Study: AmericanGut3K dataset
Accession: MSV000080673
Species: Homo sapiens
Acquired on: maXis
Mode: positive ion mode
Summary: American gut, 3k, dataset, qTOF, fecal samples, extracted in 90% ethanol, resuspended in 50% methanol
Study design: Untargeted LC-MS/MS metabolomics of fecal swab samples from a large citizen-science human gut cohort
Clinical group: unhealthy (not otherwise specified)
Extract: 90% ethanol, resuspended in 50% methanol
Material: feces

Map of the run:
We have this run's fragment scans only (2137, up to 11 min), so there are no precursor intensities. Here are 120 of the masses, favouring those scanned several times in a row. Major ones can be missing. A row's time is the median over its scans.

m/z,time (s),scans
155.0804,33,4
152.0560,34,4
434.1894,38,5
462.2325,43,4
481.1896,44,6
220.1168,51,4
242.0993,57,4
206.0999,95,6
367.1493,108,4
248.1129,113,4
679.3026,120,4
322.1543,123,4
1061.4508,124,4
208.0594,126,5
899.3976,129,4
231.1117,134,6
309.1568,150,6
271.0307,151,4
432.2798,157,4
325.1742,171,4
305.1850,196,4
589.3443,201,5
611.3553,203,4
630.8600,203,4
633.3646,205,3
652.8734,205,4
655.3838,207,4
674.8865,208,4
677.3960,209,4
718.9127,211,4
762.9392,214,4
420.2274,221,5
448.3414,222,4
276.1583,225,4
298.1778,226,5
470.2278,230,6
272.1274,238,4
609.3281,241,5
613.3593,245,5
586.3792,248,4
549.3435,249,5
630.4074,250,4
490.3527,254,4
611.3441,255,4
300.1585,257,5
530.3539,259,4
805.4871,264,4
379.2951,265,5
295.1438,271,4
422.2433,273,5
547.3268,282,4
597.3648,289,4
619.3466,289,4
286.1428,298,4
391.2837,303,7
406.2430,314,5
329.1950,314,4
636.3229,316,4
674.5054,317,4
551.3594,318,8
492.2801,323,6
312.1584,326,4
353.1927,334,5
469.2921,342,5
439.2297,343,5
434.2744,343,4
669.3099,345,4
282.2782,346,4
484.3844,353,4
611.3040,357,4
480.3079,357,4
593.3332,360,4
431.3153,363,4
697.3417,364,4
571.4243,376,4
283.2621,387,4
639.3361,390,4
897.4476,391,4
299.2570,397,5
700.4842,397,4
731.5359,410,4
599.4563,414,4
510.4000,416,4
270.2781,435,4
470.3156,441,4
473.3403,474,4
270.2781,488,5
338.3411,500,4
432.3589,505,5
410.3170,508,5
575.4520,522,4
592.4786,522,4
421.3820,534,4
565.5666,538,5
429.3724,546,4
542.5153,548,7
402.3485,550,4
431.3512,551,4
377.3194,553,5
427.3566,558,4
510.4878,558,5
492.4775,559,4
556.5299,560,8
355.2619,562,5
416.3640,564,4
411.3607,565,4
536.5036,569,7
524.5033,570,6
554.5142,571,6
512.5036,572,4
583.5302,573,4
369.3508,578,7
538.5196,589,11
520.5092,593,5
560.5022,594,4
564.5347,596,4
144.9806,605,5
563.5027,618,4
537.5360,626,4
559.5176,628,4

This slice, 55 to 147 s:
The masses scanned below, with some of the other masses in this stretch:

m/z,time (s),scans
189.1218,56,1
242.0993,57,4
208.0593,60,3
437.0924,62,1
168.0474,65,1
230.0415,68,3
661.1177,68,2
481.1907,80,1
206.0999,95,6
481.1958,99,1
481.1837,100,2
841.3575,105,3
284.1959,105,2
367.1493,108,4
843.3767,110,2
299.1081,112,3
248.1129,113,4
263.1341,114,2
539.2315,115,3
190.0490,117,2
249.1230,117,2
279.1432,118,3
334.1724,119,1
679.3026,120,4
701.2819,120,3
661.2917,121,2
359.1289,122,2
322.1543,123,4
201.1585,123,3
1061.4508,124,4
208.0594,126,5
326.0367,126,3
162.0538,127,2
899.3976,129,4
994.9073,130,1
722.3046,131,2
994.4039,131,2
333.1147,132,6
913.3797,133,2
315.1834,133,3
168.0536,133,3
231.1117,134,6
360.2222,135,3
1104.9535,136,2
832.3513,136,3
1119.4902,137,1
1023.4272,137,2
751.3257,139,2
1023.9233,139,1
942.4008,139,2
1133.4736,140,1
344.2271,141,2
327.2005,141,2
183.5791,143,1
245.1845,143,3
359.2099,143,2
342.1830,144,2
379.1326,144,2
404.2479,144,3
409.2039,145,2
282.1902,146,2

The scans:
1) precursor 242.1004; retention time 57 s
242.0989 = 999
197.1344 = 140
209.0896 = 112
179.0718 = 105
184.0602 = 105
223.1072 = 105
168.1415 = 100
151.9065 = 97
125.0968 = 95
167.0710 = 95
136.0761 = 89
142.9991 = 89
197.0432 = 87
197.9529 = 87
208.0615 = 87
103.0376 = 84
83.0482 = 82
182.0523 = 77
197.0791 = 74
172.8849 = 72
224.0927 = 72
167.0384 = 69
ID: Best ion formula, uncertain: C9H17NNaO5+. A better scan would help confirm this.

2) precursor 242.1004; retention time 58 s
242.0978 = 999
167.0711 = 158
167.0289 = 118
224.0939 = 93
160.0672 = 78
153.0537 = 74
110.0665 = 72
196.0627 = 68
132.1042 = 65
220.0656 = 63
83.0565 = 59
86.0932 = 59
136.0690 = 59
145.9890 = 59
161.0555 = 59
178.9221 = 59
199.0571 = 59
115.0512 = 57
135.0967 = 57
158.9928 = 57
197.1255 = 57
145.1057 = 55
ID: Best ion formula, uncertain: C9H17NNaO5+. This ion alone may not settle the call.

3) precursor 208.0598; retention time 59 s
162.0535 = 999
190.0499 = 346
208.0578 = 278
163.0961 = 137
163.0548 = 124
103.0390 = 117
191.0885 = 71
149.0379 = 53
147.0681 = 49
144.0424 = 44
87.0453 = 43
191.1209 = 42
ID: Likely formula C10H9NO4 ([M+H]+, ion C10H10NO4+). A better scan would help confirm this.
Annotated peaks:
- 103.0390 = C4H7O3+
- 162.0535 = C9H8NO2+ (CH2O2 lost)
- 190.0499 = C10H8NO3+ (H2O lost)
- 208.0578 = C10H10NO4+ (precursor)
Ranked candidates for C10H9NO4 [M+H]+:
- 2-(6-hydroxy-2-oxo-1,3-dihydroindol-3-yl)acetic acid, O=C(O)CC1C(=O)Nc2cc(O)ccc21 (0.11)
- 2-(7-hydroxy-2-oxo-1,3-dihydroindol-3-yl)acetic acid, O=C(O)CC1C(=O)Nc2c(O)cccc21 (0.05)
- 2-(5-hydroxy-2-oxo-1,3-dihydroindol-3-yl)acetic acid, O=C(O)CC1C(=O)Nc2ccc(O)cc21 (in silico) (0.05)
- none of these (0.79)

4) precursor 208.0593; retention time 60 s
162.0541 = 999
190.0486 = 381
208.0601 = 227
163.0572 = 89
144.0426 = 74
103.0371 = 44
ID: Likely formula C10H9NO4 ([M+H]+, ion C10H10NO4+). A better scan would help confirm this.
Annotated peaks:
- 162.0541 = C9H8NO2+ (CH2O2 lost)
- 190.0486 = C10H8NO3+ (H2O lost)
- 208.0601 = C10H10NO4+ (precursor)
Ranked candidates for C10H9NO4 [M+H]+:
- 2-(6-hydroxy-2-oxo-1,3-dihydroindol-3-yl)acetic acid, O=C(O)CC1C(=O)Nc2cc(O)ccc21 (0.10)
- 2-(7-hydroxy-2-oxo-1,3-dihydroindol-3-yl)acetic acid, O=C(O)CC1C(=O)Nc2c(O)cccc21 (0.05)
- 2-(5-hydroxy-2-oxo-1,3-dihydroindol-3-yl)acetic acid, O=C(O)CC1C(=O)Nc2ccc(O)cc21 (in silico) (0.04)
- none of these (0.81)

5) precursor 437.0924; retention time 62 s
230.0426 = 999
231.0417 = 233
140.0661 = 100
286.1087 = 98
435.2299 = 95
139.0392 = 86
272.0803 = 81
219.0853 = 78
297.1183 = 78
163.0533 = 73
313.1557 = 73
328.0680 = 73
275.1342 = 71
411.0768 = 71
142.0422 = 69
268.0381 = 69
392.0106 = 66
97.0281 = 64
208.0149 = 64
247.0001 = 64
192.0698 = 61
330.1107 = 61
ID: Elutes with scan 3, and the two masses fit one molecule, C10H9NO4, as [M+H]+ there and [2M+Na]+ here. That would make the ion C20H18N2NaO8+.
Annotated peaks:
- 97.0281 = C5H5O2+
- 139.0392 = C7H7O3+
- 163.0533 = C13H7+
- 230.0426 = C12H8NO4+
- 411.0768 = C18H16N2NaO8+ (C2H2 lost)

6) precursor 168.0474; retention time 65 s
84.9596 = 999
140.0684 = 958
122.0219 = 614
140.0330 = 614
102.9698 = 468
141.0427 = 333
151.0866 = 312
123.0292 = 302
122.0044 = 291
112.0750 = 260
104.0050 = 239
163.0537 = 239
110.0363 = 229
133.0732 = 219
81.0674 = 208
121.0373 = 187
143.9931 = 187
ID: Best ion formula, uncertain: C7H7N2O3+. The selected precursor is its M+1 isotope peak.

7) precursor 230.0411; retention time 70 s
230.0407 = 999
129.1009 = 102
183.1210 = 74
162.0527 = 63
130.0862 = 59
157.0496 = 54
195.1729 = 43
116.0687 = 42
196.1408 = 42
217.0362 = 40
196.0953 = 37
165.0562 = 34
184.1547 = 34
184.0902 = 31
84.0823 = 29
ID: The ion is C10H9NNaO4+. This ion alone may not settle the call.

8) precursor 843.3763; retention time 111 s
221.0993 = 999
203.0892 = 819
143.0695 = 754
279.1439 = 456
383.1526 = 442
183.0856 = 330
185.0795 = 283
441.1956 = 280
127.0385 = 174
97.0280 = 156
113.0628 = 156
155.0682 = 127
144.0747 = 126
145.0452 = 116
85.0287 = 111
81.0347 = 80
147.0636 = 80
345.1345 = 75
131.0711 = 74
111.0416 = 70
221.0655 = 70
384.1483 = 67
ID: By mass alone: 127.0385 C6H7O3+, 97.0280 C5H5O2+, 85.0287 C4H5O2+.

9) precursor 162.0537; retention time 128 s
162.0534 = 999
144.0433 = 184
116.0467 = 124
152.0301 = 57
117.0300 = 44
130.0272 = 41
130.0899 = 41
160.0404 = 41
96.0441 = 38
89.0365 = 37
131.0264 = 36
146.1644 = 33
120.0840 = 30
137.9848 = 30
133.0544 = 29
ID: Best ion formula, uncertain: C9H8NO2+. May be an in-source fragment.

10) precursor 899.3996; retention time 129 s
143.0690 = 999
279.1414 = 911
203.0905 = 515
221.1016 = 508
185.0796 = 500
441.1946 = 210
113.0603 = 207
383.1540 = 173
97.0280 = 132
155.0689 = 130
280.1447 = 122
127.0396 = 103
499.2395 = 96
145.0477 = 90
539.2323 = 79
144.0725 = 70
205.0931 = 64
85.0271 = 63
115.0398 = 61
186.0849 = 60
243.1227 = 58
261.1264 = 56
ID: By mass alone: 97.0280 C5H5O2+, 85.0271 C4H5O2+.

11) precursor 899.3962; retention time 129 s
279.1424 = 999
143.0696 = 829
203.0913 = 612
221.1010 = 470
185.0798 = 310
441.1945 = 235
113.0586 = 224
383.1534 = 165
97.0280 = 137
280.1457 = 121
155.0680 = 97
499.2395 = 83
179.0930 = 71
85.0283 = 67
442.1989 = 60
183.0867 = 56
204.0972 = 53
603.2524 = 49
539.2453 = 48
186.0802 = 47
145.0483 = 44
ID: By mass alone: 143.0696 C7H11O3+, 97.0280 C5H5O2+, 85.0283 C4H5O2+.

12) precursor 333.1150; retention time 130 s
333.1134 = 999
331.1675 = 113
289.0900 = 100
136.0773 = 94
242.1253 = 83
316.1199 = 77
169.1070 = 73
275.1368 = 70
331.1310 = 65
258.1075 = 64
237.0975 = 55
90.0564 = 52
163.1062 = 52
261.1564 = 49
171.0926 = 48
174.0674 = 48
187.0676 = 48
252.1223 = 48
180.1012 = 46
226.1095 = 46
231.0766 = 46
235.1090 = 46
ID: Best ion formula, uncertain: C12H22NaO9+. A better scan would help confirm this.

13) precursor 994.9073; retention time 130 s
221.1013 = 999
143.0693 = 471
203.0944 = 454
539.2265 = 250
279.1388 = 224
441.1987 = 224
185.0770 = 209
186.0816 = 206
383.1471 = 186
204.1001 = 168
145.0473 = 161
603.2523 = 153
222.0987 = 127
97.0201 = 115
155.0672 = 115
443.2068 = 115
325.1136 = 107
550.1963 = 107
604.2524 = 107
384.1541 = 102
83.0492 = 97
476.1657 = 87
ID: By mass alone: 83.0492 C5H7O+.

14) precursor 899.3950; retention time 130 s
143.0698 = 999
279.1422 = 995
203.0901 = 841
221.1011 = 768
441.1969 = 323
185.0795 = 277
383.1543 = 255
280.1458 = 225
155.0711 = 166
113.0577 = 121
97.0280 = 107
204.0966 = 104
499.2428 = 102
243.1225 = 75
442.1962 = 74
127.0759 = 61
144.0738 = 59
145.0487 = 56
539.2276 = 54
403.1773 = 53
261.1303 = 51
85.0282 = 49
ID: By mass alone: 143.0698 C7H11O3+, 97.0280 C5H5O2+.

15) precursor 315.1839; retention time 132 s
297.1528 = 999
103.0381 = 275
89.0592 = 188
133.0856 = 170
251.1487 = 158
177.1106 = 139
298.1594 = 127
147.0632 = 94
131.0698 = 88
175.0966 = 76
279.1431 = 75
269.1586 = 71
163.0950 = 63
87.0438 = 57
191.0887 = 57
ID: Reads as magnesium adduct ion (MgC15H31O3S+).

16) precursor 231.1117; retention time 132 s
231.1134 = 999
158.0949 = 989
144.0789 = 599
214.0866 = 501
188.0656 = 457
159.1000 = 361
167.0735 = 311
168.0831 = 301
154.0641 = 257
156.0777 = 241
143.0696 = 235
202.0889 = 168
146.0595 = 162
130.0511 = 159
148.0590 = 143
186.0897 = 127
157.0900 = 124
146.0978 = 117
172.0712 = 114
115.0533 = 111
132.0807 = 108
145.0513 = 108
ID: Precursor loses CH3NO to 186.0897. By mass alone: 158.0949 C11H12N+, 132.0807 C9H10N+, 115.0533 C9H7+.

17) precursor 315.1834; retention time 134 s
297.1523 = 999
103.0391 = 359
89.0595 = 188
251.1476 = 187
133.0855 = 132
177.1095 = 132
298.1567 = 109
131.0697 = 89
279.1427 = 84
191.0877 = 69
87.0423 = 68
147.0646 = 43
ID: Reads as magnesium adduct ion (MgC15H31O3S+).

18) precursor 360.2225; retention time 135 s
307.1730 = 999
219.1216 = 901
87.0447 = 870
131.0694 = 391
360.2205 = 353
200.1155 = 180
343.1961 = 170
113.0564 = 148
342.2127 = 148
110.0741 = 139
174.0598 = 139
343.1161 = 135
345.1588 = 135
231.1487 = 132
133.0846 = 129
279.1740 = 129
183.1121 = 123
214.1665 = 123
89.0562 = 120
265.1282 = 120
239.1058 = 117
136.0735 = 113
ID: Precursor loses NH3 to 343.1961.

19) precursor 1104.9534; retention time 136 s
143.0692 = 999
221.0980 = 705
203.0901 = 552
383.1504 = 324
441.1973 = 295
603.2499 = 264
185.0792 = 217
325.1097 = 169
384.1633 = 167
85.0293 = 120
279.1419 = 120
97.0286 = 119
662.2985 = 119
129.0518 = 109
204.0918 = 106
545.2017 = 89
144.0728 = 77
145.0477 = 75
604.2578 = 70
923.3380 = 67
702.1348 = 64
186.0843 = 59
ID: By mass alone: 97.0286 C5H5O2+.

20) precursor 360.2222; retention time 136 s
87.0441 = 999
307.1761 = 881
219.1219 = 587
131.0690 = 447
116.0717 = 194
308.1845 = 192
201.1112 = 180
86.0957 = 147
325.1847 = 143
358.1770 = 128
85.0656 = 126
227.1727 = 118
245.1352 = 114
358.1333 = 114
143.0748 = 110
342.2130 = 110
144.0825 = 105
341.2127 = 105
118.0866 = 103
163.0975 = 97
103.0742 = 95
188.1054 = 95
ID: Precursor loses H2O + NH3 to 325.1847. By mass alone: 87.0441 C4H7O2+, 86.0957 C5H12N+.

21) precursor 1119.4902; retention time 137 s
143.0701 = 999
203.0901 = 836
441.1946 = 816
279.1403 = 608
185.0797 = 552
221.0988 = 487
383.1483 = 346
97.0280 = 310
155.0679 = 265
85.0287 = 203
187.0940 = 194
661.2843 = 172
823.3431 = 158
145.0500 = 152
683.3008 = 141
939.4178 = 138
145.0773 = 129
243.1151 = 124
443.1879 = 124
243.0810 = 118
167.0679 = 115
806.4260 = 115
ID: By mass alone: 143.0701 C7H11O3+, 97.0280 C5H5O2+, 85.0287 C4H5O2+.

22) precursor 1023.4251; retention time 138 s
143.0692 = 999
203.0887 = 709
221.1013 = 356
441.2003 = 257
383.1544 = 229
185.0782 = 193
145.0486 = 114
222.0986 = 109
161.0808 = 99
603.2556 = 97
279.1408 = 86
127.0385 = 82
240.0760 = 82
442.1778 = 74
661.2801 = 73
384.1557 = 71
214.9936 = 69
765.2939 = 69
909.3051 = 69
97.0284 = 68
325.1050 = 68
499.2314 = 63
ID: By mass alone: 127.0385 C6H7O3+, 97.0284 C5H5O2+.

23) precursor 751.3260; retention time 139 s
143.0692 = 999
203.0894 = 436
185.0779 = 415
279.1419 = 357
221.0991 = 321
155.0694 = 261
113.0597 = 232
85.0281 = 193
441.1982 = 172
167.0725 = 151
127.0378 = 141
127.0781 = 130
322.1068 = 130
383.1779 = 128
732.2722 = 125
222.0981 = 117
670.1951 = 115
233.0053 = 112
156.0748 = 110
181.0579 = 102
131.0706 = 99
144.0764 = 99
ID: By mass alone: 113.0597 C6H9O2+, 85.0281 C4H5O2+.

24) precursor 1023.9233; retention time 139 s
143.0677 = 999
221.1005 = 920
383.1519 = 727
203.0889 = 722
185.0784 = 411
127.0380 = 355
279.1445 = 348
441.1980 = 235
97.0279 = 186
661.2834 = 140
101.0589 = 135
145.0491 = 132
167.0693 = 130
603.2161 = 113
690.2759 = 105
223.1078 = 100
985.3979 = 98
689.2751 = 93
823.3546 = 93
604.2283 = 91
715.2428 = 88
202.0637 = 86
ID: No confident match or formula.

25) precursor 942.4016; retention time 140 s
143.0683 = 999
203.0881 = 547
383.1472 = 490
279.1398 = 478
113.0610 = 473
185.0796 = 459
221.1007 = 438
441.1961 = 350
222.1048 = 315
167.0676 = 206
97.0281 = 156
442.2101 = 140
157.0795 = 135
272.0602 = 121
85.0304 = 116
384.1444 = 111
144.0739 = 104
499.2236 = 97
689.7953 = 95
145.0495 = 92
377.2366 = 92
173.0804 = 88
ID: By mass alone: 97.0281 C5H5O2+.

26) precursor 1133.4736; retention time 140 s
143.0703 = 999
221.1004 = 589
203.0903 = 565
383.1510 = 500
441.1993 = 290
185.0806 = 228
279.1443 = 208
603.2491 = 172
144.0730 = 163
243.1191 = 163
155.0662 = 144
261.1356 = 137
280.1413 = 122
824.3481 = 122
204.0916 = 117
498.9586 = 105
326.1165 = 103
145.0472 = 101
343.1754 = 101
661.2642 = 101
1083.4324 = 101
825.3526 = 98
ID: By mass alone: 143.0703 C7H11O3+.

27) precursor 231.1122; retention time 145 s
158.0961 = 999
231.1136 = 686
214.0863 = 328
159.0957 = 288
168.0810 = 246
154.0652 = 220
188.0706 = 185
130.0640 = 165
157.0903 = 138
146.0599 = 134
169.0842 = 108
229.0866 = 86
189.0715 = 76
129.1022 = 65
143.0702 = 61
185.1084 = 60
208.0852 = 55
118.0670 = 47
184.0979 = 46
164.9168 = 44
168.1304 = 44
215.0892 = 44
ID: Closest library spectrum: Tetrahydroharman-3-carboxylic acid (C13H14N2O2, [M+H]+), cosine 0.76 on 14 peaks; too weak to name it. Tentative formulas, best first: C13H15N2O2+, score 0.97. The first would be C13H14N2O2 as [M+H]+. Assuming C13H15N2O2+: assigned ions: 214.0863 C13H12NO2+, 188.0706 C11H10NO2+, 158.0961 C11H12N+, 154.0652 C11H8N+, 146.0599 C9H8NO+, 130.0640 C9H8N+. Precursor loses NH3 to 214.0863.

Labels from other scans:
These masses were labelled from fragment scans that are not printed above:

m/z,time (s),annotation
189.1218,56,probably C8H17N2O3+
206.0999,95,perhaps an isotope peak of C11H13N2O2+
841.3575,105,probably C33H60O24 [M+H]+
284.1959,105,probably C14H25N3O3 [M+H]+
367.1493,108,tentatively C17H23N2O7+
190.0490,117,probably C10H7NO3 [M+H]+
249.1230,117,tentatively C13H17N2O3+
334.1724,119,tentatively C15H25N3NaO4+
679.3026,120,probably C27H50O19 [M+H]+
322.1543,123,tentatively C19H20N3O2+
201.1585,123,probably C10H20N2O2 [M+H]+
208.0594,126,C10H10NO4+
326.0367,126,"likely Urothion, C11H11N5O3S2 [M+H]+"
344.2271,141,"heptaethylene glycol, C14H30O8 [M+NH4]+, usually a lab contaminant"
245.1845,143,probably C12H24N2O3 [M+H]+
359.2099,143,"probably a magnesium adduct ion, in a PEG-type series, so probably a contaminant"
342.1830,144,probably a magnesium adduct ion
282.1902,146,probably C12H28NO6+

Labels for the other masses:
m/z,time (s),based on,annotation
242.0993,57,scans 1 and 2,tentatively C9H17NNaO5+
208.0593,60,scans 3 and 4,probably C10H9NO4 [M+H]+
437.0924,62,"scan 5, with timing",probably [2M+Na]+ of the molecule that gives 208.0593 (C10H9NO4)
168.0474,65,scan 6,perhaps an isotope peak of C7H7N2O3+
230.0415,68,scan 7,probably C10H9NNaO4+
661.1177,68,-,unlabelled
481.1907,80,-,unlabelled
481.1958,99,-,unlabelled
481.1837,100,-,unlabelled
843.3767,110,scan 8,unlabelled
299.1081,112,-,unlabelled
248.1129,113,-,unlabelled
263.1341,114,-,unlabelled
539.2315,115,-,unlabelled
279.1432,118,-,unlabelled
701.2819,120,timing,probably [M+Na]+ of the molecule that gives 679.3026 (C27H50O19)
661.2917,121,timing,probably [M+H-H2O]+ of the molecule that gives 679.3026 (C27H50O19)
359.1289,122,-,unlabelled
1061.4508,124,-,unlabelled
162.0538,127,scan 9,tentatively C9H8NO2+
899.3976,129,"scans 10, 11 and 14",unlabelled
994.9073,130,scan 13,unlabelled
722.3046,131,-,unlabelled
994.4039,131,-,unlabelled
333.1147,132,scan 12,tentatively C12H22NaO9+
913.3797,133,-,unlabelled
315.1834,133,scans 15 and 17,"probably a magnesium adduct ion, in a PEG-type series, so probably a contaminant"
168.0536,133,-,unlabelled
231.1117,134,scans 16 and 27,unlabelled
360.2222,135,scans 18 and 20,unlabelled
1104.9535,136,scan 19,unlabelled
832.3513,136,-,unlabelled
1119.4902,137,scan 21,unlabelled
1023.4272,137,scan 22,unlabelled
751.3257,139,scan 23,unlabelled
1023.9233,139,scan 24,unlabelled
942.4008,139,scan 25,unlabelled
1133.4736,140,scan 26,unlabelled
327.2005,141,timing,"probably [M+H]+ of the molecule that gives 344.2271 (heptaethylene glycol), usually a lab contaminant"
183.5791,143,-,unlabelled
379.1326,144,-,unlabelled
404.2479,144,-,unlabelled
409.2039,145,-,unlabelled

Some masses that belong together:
- At 60 s, 2 masses probably come from one molecule, C10H9NO4: 208.0593 [M+H]+ and 437.0924 [2M+Na]+.
- At 120 s, 3 masses probably come from one molecule, C27H50O19: 679.3026 [M+H]+, 701.2819 [M+Na]+ and 661.2917 [M+H-H2O]+.
- At 141 s, 2 masses probably come from one molecule, heptaethylene glycol (C14H30O8), usually a lab contaminant: 344.2271 [M+NH4]+ and 327.2005 [M+H]+.